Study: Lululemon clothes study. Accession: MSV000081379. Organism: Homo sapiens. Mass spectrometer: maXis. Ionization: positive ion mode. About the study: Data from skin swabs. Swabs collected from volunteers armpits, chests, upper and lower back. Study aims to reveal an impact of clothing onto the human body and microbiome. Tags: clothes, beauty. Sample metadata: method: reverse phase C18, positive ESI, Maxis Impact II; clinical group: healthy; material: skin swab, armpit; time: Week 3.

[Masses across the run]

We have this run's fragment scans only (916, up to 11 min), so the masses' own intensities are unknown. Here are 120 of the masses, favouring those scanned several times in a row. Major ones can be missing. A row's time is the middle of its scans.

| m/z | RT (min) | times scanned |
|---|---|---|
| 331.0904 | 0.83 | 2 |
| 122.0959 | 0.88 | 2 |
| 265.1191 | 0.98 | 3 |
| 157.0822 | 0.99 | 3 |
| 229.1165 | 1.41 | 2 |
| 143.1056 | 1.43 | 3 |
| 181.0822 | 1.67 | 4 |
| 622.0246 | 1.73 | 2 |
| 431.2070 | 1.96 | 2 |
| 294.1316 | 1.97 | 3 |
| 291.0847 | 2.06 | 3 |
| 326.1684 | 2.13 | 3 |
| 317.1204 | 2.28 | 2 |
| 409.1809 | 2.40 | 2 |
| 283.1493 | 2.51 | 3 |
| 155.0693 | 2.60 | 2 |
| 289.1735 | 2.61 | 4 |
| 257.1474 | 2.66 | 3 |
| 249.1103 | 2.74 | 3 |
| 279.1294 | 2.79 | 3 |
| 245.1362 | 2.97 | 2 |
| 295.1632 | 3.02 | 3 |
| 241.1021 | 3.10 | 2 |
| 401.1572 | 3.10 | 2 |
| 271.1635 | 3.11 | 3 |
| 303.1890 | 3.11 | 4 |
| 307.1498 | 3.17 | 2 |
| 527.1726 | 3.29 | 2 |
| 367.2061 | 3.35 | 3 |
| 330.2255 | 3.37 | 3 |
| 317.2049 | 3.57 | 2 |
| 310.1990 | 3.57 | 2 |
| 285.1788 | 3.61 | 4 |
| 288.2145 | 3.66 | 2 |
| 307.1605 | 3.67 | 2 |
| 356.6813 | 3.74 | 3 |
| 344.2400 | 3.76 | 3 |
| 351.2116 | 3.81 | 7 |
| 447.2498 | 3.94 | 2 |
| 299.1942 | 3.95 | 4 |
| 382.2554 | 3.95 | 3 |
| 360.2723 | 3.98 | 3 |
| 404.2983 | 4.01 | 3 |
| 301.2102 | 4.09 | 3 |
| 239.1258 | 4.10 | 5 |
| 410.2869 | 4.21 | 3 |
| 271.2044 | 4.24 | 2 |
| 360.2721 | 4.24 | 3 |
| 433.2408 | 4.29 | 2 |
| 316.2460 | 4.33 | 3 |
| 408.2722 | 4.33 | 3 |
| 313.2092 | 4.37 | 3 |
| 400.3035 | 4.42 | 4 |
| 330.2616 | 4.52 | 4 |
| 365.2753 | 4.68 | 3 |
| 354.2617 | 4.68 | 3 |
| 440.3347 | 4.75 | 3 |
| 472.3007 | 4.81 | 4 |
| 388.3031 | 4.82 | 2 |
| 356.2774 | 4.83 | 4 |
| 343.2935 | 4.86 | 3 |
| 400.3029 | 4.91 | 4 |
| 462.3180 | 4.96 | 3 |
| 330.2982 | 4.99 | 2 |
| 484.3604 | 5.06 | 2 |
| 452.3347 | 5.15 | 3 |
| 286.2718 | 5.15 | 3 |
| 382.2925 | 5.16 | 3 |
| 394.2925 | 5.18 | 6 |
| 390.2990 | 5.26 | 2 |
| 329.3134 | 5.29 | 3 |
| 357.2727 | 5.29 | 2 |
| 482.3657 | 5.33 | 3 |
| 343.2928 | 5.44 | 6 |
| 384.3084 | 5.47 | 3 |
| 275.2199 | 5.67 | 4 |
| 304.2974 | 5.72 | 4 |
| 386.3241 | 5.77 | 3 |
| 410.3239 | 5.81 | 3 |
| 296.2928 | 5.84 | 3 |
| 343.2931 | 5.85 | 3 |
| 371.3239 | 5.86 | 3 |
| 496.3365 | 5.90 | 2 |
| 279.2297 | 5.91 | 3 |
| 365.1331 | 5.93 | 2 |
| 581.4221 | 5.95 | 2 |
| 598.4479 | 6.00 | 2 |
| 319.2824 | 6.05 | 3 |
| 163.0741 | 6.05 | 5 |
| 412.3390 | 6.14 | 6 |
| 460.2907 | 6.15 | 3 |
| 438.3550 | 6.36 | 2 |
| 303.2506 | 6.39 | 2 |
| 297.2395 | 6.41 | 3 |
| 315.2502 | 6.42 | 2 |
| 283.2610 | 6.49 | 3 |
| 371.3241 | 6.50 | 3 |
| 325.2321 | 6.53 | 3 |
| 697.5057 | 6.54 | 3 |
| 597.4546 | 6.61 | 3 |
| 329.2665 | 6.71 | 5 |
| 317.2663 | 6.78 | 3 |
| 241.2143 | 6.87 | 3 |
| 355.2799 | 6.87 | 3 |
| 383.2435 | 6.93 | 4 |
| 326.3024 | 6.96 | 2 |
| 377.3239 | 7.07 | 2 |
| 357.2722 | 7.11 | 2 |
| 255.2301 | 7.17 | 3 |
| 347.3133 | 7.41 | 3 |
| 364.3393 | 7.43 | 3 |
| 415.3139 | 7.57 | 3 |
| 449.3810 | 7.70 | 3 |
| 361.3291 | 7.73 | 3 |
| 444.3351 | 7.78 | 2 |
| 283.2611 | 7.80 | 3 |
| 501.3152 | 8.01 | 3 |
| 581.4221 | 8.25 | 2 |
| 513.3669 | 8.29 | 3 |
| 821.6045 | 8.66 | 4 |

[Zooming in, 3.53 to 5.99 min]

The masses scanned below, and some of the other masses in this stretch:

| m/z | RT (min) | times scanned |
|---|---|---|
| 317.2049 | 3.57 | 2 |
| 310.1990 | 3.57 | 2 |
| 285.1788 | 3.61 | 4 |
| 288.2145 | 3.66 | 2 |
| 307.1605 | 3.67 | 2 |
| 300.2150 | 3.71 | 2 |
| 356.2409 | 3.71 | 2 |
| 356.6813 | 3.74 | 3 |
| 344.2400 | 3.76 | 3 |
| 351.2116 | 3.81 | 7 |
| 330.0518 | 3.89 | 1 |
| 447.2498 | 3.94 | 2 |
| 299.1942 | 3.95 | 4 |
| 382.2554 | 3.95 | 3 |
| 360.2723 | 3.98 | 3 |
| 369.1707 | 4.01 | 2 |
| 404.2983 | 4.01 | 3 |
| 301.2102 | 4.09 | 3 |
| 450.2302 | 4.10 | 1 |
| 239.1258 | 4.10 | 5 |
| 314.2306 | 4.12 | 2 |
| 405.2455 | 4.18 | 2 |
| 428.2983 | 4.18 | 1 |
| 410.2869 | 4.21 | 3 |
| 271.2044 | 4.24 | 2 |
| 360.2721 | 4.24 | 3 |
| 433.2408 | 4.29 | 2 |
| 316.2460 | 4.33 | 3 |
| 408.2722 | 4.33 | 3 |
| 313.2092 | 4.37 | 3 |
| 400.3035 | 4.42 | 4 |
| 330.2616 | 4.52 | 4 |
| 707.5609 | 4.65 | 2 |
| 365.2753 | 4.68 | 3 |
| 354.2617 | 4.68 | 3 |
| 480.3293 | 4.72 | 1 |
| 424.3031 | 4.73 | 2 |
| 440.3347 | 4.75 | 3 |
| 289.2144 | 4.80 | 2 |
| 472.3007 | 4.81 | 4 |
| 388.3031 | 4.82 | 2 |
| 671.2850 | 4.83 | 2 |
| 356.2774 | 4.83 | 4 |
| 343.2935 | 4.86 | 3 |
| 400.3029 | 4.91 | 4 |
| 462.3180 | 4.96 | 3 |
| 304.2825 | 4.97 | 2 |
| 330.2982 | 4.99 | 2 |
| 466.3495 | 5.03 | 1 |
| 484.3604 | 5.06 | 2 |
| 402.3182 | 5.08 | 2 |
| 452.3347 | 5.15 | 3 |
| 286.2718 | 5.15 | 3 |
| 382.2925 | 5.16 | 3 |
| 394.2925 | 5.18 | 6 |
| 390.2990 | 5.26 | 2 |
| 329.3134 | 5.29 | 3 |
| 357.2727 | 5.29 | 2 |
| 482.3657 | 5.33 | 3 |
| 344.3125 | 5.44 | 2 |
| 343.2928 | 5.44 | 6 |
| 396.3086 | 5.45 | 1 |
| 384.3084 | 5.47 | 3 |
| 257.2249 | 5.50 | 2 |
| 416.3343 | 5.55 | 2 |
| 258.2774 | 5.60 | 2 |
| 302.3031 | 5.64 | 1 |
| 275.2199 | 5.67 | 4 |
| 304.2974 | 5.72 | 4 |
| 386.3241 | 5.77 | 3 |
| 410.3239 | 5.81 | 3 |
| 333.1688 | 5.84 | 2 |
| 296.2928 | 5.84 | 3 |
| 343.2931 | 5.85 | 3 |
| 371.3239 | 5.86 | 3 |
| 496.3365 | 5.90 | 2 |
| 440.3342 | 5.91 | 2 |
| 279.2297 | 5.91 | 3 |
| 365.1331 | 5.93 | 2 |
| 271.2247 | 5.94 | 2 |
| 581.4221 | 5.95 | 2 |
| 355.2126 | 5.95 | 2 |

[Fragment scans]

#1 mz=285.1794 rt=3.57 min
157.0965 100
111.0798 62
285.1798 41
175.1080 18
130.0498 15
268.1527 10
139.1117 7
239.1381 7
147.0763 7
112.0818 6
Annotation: C14H25N2O4+; most likely C14H24N2O4 as [M+H]+. No structure assigned. Likely class: Carboxylic acids and derivatives.
Annotated peaks:
- 111.0798 = C7H11O+
- 130.0498 = C5H8NO3+
- 139.1117 = C9H15O+
- 147.0763 = C5H11N2O3+
- 157.0965 = C7H13N2O2+
- 175.1080 = C7H15N2O3+
- 239.1381 = C12H19N2O3+ (loss of C2H6O)
- 268.1527 = C14H22NO4+ (loss of NH3)
- 285.1798 = C14H25N2O4+ precursor

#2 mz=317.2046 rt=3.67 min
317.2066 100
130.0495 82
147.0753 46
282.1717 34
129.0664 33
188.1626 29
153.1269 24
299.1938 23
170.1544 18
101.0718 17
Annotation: C15H29N2O5+; most likely C15H28N2O5 as [M+H]+. No structure assigned. Likely class: Carboxylic acids and derivatives.
Annotated peaks:
- 101.0718 = C4H9N2O+
- 129.0664 = C5H9N2O2+
- 130.0495 = C5H8NO3+
- 147.0753 = C5H11N2O3+
- 153.1269 = C10H17O+
- 170.1544 = C10H20NO+
- 188.1626 = C10H22NO2+
- 282.1717 = C15H24NO4+ (loss of H2O + NH3)
- 299.1938 = C15H27N2O4+ (loss of H2O)
- 317.2066 = C15H29N2O5+ precursor
Candidates for C15H28N2O5 [M+H]+, with the chance of each:
- 3-hydroxydecanoyl glutamine, CCCCCCCC(O)CC(=O)NC(CCC(N)=O)C(=O)O (in silico) (9%)
- NC(=O)CCC(NC(=O)CCCCCCCCCO)C(=O)O (in silico) (4%)
- something else (87%)

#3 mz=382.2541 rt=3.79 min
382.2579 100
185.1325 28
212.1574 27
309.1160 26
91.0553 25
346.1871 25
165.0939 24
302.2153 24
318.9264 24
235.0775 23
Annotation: Best ion formula, uncertain: C19H37NNaO5+. Another ion of the same compound would help confirm this. Much of the strong signal is not assigned to this ion.

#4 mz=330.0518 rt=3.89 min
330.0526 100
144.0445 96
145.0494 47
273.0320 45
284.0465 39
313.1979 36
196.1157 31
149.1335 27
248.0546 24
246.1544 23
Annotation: Precursor loses CH2O2 to 284.0465.

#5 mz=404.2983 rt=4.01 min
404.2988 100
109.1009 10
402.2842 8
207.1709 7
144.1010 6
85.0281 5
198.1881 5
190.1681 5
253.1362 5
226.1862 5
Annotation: Lipid: CAR 14:0;O2 (C21H41NO6, [M+H]+).
Annotated peaks:
- 85.0281 = C4H5O2+
- 109.1009 = C8H13+
- 144.1010 = C7H14NO2+
- 404.2988 = C21H42NO6+ precursor

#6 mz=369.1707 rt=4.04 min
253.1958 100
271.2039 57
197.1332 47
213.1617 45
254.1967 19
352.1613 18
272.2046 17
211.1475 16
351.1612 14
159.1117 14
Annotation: Tentative: dehydroepiandrosterone sulfate (C19H28O5S, [M+H]+), CC12CCC3C(CC=C4CC(OS(=O)(=O)O)CCC43C)C1CCC2=O, or a close isomer. Class: Lipids and lipid-like molecules / Steroids and steroid derivatives.
Annotated peaks:
- 197.1332 = C15H17+
- 211.1475 = C16H19+
- 213.1617 = C16H21+
- 253.1958 = C16H29S+
- 271.2039 = C19H27O+ (loss of H2O4S)
- 351.1612 = C19H27O4S+ (loss of H2O)

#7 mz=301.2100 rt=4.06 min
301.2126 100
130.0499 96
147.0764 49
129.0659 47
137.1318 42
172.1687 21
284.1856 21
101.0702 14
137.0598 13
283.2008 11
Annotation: C15H29N2O4+; most likely C15H28N2O4 as [M+H]+. No structure assigned. Likely class: Carboxylic acids and derivatives.
Annotated peaks:
- 101.0702 = C4H9N2O+
- 129.0659 = C5H9N2O2+
- 130.0499 = C5H8NO3+
- 137.0598 = C8H9O2+
- 137.1318 = C10H17+
- 147.0764 = C5H11N2O3+
- 172.1687 = C10H22NO+
- 283.2008 = C15H27N2O3+ (loss of H2O)
- 284.1856 = C15H26NO4+ (loss of NH3)
- 301.2126 = C15H29N2O4+ precursor

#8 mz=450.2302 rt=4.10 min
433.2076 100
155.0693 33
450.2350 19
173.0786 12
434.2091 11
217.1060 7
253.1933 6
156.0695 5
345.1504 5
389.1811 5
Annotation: C20H36NO10+; most likely C20H32O10 as [M+NH4]+. No structure assigned. Likely class: Carboxylic acids and derivatives.
Annotated peaks:
- 155.0693 = C8H11O3+
- 217.1060 = C10H17O5+
- 253.1933 = C19H25+
- 389.1811 = C18H29O9+ (loss of C2H7NO)
- 433.2076 = C20H33O10+ (loss of NH3)
- 450.2350 = C20H36NO10+ precursor
Candidates for C20H32O10 [M+NH4]+, with the chance of each:
- 1,4,7,14,17,20-hexaoxacyclohexacosane-8,13,21,26-tetrone, O=C1CCCCC(=O)OCCOCCOC(=O)CCCCC(=O)OCCOCCO1 (50%)
- something else (50%)

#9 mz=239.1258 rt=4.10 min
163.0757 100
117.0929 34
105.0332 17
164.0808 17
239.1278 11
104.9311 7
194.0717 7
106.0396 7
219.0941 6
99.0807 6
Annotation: C13H19O4+; most likely C13H18O4 as [M+H]+. No structure assigned. Likely class: Benzene and substituted derivatives.
Annotated peaks:
- 99.0807 = C6H11O+
- 105.0332 = C7H5O+
- 117.0929 = C6H13O2+
- 163.0757 = C10H11O2+ (loss of C3H8O2)
- 239.1278 = C13H19O4+ precursor

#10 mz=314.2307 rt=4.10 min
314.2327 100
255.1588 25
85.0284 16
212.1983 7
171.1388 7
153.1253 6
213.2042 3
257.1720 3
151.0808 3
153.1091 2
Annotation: acylcarnitine; CAR 10:1; C17H31NO4; [M+H]+.
Annotated peaks:
- 85.0284 = C4H5O2+
- 171.1388 = C10H19O2+
- 255.1588 = C14H23O4+ (loss of C3H9N)
- 257.1720 = C14H25O4+ (loss of C3H7N)
- 314.2327 = C17H32NO4+ precursor

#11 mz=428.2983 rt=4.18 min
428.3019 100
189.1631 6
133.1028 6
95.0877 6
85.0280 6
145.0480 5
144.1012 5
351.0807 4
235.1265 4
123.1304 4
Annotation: [M+H]+ of CAR 16:2;O2, C23H41NO6 (rule-based lipid annotation). The places of the oxygens and of any double bond are not determined.
Annotated peaks:
- 85.0280 = C4H5O2+
- 133.1028 = C10H13+
- 144.1012 = C7H14NO2+
- 145.0480 = C6H9O4+
- 189.1631 = C14H21+
- 428.3019 = C23H42NO6+ precursor

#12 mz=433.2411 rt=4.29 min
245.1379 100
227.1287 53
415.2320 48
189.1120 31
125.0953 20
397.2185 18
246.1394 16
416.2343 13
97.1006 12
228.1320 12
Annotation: Best ion formula, uncertain: C21H37O9+.
Annotated peaks:
- 97.1006 = C7H13+
- 125.0953 = C8H13O+
- 189.1120 = C9H17O4+
- 227.1287 = C12H19O4+
- 245.1379 = C12H21O5+
- 397.2185 = C21H33O7+ (loss of 2 H2O)
- 415.2320 = C21H35O8+ (loss of H2O)

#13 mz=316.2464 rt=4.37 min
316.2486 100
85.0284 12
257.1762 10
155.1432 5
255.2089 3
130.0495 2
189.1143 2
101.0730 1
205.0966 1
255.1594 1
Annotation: Level 3: CAR 10:0 | C17H33NO4 | [M+H]+. Branching and the place of the chain on the backbone are not determined.
Annotated peaks:
- 85.0284 = C4H5O2+
- 130.0495 = C5H8NO3+
- 155.1432 = C10H19O+
- 189.1143 = C9H17O4+
- 257.1762 = C14H25O4+ (loss of C3H9N)
- 316.2486 = C17H34NO4+ precursor

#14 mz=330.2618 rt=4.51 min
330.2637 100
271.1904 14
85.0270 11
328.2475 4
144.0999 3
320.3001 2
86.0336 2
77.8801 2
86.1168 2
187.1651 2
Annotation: CAR 11:0, C18H35NO4, [M+H]+; acylcarnitine by its class-specific fragments. The spectrum gives chain length, not branching or attachment site.
Annotated peaks:
- 85.0270 = C4H5O2+
- 271.1904 = C15H27O4+ (loss of C3H9N)
- 330.2637 = C18H36NO4+ precursor

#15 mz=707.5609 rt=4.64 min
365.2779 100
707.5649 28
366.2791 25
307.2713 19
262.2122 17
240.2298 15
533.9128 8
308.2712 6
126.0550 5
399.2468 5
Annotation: Ion formula C38H76N4NaO6+; adduct and structure open. Likely class: Carboxylic acids and derivatives.
Annotated peaks:
- 126.0550 = C6H8NO2+
- 240.2298 = C15H30NO+
- 308.2712 = C18H34N3O+

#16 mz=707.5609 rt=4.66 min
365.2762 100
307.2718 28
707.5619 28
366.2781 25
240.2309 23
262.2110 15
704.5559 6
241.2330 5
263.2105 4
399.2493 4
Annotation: Ion formula C38H76N4NaO6+; adduct and structure open. Likely class: Carboxylic acids and derivatives.
Annotated peaks:
- 240.2309 = C15H30NO+
- 262.2110 = C12H28N3O3+
- 707.5619 = C38H76N4NaO6+ precursor

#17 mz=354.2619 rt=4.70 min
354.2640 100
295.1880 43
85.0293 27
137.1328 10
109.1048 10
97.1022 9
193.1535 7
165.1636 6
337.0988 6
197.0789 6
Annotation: [M+H]+ of CAR 13:2, C20H35NO4 (rule-based lipid annotation). Double-bond position and branching are not determined.
Annotated peaks:
- 85.0293 = C4H5O2+
- 97.1022 = C7H13+
- 137.1328 = C10H17+
- 165.1636 = C12H21+
- 197.0789 = C10H13O4+
- 295.1880 = C17H27O4+ (loss of C3H9N)
- 354.2640 = C20H36NO4+ precursor

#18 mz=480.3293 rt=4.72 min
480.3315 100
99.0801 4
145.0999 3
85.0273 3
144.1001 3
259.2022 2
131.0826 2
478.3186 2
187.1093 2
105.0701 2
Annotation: Lipid: CAR 20:4;O2 (C27H45NO6, [M+H]+).
Annotated peaks:
- 85.0273 = C4H5O2+
- 99.0801 = C6H11O+
- 105.0701 = C8H9+
- 144.1001 = C7H14NO2+
- 145.0999 = C11H13+
- 480.3315 = C27H46NO6+ precursor

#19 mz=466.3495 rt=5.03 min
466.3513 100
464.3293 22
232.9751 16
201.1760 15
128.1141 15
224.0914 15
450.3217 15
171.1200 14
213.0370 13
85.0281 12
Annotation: Lipid: CAR 20:3;O (C27H47NO5, [M+H]+).
Annotated peaks:
- 85.0281 = C4H5O2+
- 224.0914 = C11H14NO4+
- 450.3217 = C26H44NO5+ (loss of CH4)
- 466.3513 = C27H48NO5+ precursor

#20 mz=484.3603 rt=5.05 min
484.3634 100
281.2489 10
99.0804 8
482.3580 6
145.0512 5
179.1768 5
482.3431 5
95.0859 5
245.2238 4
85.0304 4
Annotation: No annotation.

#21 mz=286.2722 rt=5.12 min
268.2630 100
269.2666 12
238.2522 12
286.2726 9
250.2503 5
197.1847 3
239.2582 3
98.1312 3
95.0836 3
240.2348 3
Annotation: C17H36NO2+; most likely C17H35NO2 as [M+H]+. No structure assigned.
Annotated peaks:
- 238.2522 = C16H32N+ (loss of CH4O2)
- 250.2503 = C17H32N+ (loss of 2 H2O)
- 268.2630 = C17H34NO+ (loss of H2O)
- 286.2726 = C17H36NO2+ precursor

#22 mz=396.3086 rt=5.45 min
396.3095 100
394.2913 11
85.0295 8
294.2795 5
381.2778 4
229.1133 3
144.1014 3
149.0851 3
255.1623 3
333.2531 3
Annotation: [M+H]+ of CAR 16:2, C23H41NO4 (rule-based lipid annotation).
Annotated peaks:
- 85.0295 = C4H5O2+
- 144.1014 = C7H14NO2+
- 255.1623 = C14H23O4+
- 294.2795 = C19H36NO+
- 396.3095 = C23H42NO4+ precursor

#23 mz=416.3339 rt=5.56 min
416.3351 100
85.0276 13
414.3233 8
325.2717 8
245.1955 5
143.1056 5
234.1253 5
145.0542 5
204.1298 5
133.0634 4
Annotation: Precursor loses C3H9NO2 to 325.2717. Candidate ion formulas, none certain: C23H46NO5+, score 0.32.

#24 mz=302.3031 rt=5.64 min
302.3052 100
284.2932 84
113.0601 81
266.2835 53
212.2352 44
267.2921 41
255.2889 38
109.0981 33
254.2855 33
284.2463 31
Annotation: C18H40NO2+; most likely C18H39NO2 as [M+H]+. No structure assigned.

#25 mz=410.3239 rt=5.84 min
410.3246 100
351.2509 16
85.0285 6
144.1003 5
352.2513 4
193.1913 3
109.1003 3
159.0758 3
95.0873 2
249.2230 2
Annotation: Tentatively the lipid CAR 17:2 (C24H43NO4, [M+H]+).
Annotated peaks:
- 85.0285 = C4H5O2+
- 95.0873 = C7H11+
- 109.1003 = C8H13+
- 144.1003 = C7H14NO2+
- 249.2230 = C17H29O+
- 351.2509 = C21H35O4+ (loss of C3H9N)
- 410.3246 = C24H44NO4+ precursor

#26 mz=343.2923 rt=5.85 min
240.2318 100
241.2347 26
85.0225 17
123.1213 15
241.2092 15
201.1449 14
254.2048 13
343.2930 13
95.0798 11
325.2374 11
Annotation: Best ion formula, uncertain: C19H39N2O3+. Much of the strong signal is not assigned to this ion.

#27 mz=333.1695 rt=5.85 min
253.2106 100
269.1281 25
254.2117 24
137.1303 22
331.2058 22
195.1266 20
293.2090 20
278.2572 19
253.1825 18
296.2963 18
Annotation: Best ion formula, uncertain: C14H30NaO5S+. A better scan would help confirm this. Much of the strong signal is not assigned to this ion.

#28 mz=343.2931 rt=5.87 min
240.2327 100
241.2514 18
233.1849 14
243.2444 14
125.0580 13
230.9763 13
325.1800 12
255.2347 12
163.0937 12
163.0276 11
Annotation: Best ion formula, uncertain: C19H39N2O3+.
Annotated peaks:
- 125.0580 = C7H9O2+
- 233.1849 = C11H25N2O3+
- 240.2327 = C15H30NO+
- 241.2514 = C16H33O+
- 243.2444 = C14H31N2O+
- 255.2347 = C16H31O2+ (loss of C3H8N2O)

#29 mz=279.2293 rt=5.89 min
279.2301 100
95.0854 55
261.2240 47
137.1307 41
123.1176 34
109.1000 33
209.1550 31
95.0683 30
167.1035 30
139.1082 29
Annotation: Best ion formula, uncertain: C18H31O2+.
Annotated peaks:
- 95.0854 = C7H11+
- 109.1000 = C8H13+
- 123.1176 = C9H15+
- 137.1307 = C10H17+
- 209.1550 = C13H21O2+ (loss of C5H10)
- 261.2240 = C18H29O+ (loss of H2O)
- 279.2301 = C18H31O2+ precursor

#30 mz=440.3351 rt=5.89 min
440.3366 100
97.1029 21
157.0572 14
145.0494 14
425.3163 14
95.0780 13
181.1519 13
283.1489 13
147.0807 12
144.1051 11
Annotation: Fragments with one fitting formula: 97.1029 C7H13+.

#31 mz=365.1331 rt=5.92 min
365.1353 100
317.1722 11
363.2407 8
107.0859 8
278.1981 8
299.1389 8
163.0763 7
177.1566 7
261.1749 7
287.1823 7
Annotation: Ion formula C20H22NaO5+; adduct and structure open. Another ion of the same compound would help confirm this.

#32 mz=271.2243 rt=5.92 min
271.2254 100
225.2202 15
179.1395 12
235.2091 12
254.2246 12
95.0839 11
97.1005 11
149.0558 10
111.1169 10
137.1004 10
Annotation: Best ion formula, uncertain: C16H31O3+. A better scan would help confirm this.

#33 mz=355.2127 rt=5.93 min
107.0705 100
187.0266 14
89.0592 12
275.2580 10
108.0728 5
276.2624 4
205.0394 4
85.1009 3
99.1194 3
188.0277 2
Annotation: Likely 2-(2-dodecoxyethoxy)ethyl hydrogen sulfate, CCCCCCCCCCCCOCCOCCOS(=O)(=O)O or a close isomer (C16H34O6S, [M+H]+). Likely class: Organic sulfuric acids and derivatives.
Annotated peaks:
- 89.0592 = C4H9O2+
- 107.0705 = C4H11O3+
- 187.0266 = C4H11O6S+
- 275.2580 = C16H35O3+ (loss of SO3)

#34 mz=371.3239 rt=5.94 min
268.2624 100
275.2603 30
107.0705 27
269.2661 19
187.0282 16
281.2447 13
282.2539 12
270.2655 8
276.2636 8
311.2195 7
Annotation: Best ion formula, uncertain: C21H43N2O3+. A better scan would help confirm this.
Annotated peaks:
- 107.0705 = C4H11O3+
- 268.2624 = C17H34NO+
- 275.2603 = C16H35O3+ (loss of C5H8N2)
- 281.2447 = C18H33O2+ (loss of C3H10N2O)

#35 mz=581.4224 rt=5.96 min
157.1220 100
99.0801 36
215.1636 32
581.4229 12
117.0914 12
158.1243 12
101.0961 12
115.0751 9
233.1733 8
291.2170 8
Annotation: C30H61O10+; most likely C30H60O10 as [M+H]+. No structure assigned. Likely class: Organooxygen compounds.
Annotated peaks:
- 99.0801 = C6H11O+
- 101.0961 = C6H13O+
- 115.0751 = C6H11O2+
- 117.0914 = C6H13O2+
- 157.1220 = C9H17O2+
- 215.1636 = C12H23O3+
- 233.1733 = C12H25O4+
- 291.2170 = C15H31O5+
- 581.4229 = C30H61O10+ precursor
Candidates, with the chance of each:
- C=CCOCC(C)OCC(C)OCC(C)OCC(C)OCC(C)OCC(C)OCC(C)OCC(C)OCC(C)O as [M+H]+ (in silico) (13%)
- C=CCOC(C)COC(C)COC(C)COC(C)COC(C)COC(C)COC(C)COC(C)COC(C)CO as [M+H]+ (in silico) (4%)
- PPG (10), CC(O)COC(C)COC(C)COC(C)COC(C)COC(C)COC(C)COC(C)COC(C)COC(C)CO as [M+H-H2O]+ (3%)
- something else (80%)

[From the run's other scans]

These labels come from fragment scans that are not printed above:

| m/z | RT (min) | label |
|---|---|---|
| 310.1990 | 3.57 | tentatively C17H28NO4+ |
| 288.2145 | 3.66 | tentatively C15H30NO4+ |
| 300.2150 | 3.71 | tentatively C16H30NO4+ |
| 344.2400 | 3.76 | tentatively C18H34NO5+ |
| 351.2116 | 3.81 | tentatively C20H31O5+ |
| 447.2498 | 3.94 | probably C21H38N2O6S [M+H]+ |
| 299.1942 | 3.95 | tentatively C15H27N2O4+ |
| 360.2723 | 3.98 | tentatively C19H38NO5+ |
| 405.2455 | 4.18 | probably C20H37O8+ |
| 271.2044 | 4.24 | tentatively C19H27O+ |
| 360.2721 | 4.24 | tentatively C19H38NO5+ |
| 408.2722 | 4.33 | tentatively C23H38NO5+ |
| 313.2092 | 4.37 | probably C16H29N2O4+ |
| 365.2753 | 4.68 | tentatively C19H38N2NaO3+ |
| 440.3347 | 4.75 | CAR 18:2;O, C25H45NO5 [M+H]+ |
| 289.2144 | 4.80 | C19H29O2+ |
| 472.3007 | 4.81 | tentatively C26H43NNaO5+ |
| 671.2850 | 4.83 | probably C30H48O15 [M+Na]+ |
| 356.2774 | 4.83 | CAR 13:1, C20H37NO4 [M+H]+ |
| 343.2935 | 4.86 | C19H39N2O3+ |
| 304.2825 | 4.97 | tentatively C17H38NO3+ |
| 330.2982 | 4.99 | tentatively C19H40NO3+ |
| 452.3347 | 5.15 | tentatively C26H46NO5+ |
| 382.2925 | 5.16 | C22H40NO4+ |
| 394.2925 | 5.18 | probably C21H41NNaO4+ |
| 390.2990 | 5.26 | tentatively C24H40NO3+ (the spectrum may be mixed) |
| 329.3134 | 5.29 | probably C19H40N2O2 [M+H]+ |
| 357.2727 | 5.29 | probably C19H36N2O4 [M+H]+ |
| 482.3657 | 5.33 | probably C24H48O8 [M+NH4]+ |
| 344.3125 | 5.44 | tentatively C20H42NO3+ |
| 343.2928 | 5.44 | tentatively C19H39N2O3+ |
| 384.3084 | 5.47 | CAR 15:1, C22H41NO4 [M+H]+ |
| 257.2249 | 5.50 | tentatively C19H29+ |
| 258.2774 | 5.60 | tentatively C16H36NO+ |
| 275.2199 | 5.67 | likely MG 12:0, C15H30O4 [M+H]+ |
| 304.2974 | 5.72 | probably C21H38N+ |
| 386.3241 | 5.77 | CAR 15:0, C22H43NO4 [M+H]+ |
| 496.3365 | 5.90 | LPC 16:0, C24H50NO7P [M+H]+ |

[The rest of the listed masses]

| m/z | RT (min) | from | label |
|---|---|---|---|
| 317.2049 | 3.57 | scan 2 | probably C15H28N2O5 [M+H]+ |
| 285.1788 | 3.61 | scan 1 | probably C14H24N2O4 [M+H]+ |
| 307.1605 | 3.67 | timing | probably [M+Na]+ of the molecule that gives 285.1788 (C14H24N2O4) |
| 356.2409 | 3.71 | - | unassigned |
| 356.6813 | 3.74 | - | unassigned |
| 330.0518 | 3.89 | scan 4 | unassigned |
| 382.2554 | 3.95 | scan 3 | tentatively C19H37NNaO5+ (the spectrum may be mixed) |
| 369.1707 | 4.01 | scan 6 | tentatively dehydroepiandrosterone sulfate or an isomer, C19H28O5S [M+H]+ |
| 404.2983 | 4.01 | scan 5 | CAR 14:0;O2, C21H41NO6 [M+H]+ |
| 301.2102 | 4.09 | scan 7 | probably C15H28N2O4 [M+H]+ |
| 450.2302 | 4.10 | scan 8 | probably C20H32O10 [M+NH4]+ |
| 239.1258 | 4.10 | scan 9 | probably C13H18O4 [M+H]+ |
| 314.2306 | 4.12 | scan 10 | CAR 10:1, C17H31NO4 [M+H]+ |
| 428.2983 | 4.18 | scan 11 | CAR 16:2;O2, C23H41NO6 [M+H]+ |
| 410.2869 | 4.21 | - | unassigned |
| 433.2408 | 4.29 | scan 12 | tentatively C21H37O9+ |
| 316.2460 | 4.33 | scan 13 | CAR 10:0, C17H33NO4 [M+H]+ |
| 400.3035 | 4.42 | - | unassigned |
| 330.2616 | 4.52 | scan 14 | CAR 11:0, C18H35NO4 [M+H]+ |
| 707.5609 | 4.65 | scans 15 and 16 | C38H76N4NaO6+ |
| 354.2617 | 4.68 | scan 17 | CAR 13:2, C20H35NO4 [M+H]+ |
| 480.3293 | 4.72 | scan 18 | CAR 20:4;O2, C27H45NO6 [M+H]+ |
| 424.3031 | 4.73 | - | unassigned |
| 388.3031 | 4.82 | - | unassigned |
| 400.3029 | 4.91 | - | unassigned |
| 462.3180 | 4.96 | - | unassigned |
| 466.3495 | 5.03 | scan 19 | CAR 20:3;O, C27H47NO5 [M+H]+ |
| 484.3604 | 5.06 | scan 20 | unassigned |
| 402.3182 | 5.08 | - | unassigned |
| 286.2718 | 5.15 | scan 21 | probably C17H35NO2 [M+H]+ |
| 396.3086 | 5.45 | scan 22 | CAR 16:2, C23H41NO4 [M+H]+ |
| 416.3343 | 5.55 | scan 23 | unassigned |
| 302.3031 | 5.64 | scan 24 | probably C18H39NO2 [M+H]+ |
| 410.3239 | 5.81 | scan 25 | tentatively CAR 17:2, C24H43NO4 [M+H]+ |
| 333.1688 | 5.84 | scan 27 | tentatively C14H30NaO5S+ (the spectrum may be mixed) |
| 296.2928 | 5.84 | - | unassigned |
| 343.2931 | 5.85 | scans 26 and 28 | tentatively C19H39N2O3+ (the spectrum may be mixed) |
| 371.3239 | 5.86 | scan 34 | tentatively C21H43N2O3+ |
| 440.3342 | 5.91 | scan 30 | unassigned |
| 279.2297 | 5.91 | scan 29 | tentatively C18H31O2+ |
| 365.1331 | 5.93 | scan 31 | probably C20H22NaO5+ |
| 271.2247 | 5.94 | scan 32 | tentatively C16H31O3+ |
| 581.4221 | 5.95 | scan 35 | probably C30H60O10 [M+H]+ |
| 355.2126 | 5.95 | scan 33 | likely 2-(2-dodecoxyethoxy)ethyl hydrogen sulfate or an isomer, C16H34O6S [M+H]+, usually a lab contaminant |

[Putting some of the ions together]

- At 3.61 min, 2 masses probably come from one molecule, C14H24N2O4: 285.1788 [M+H]+ and 307.1605 [M+Na]+.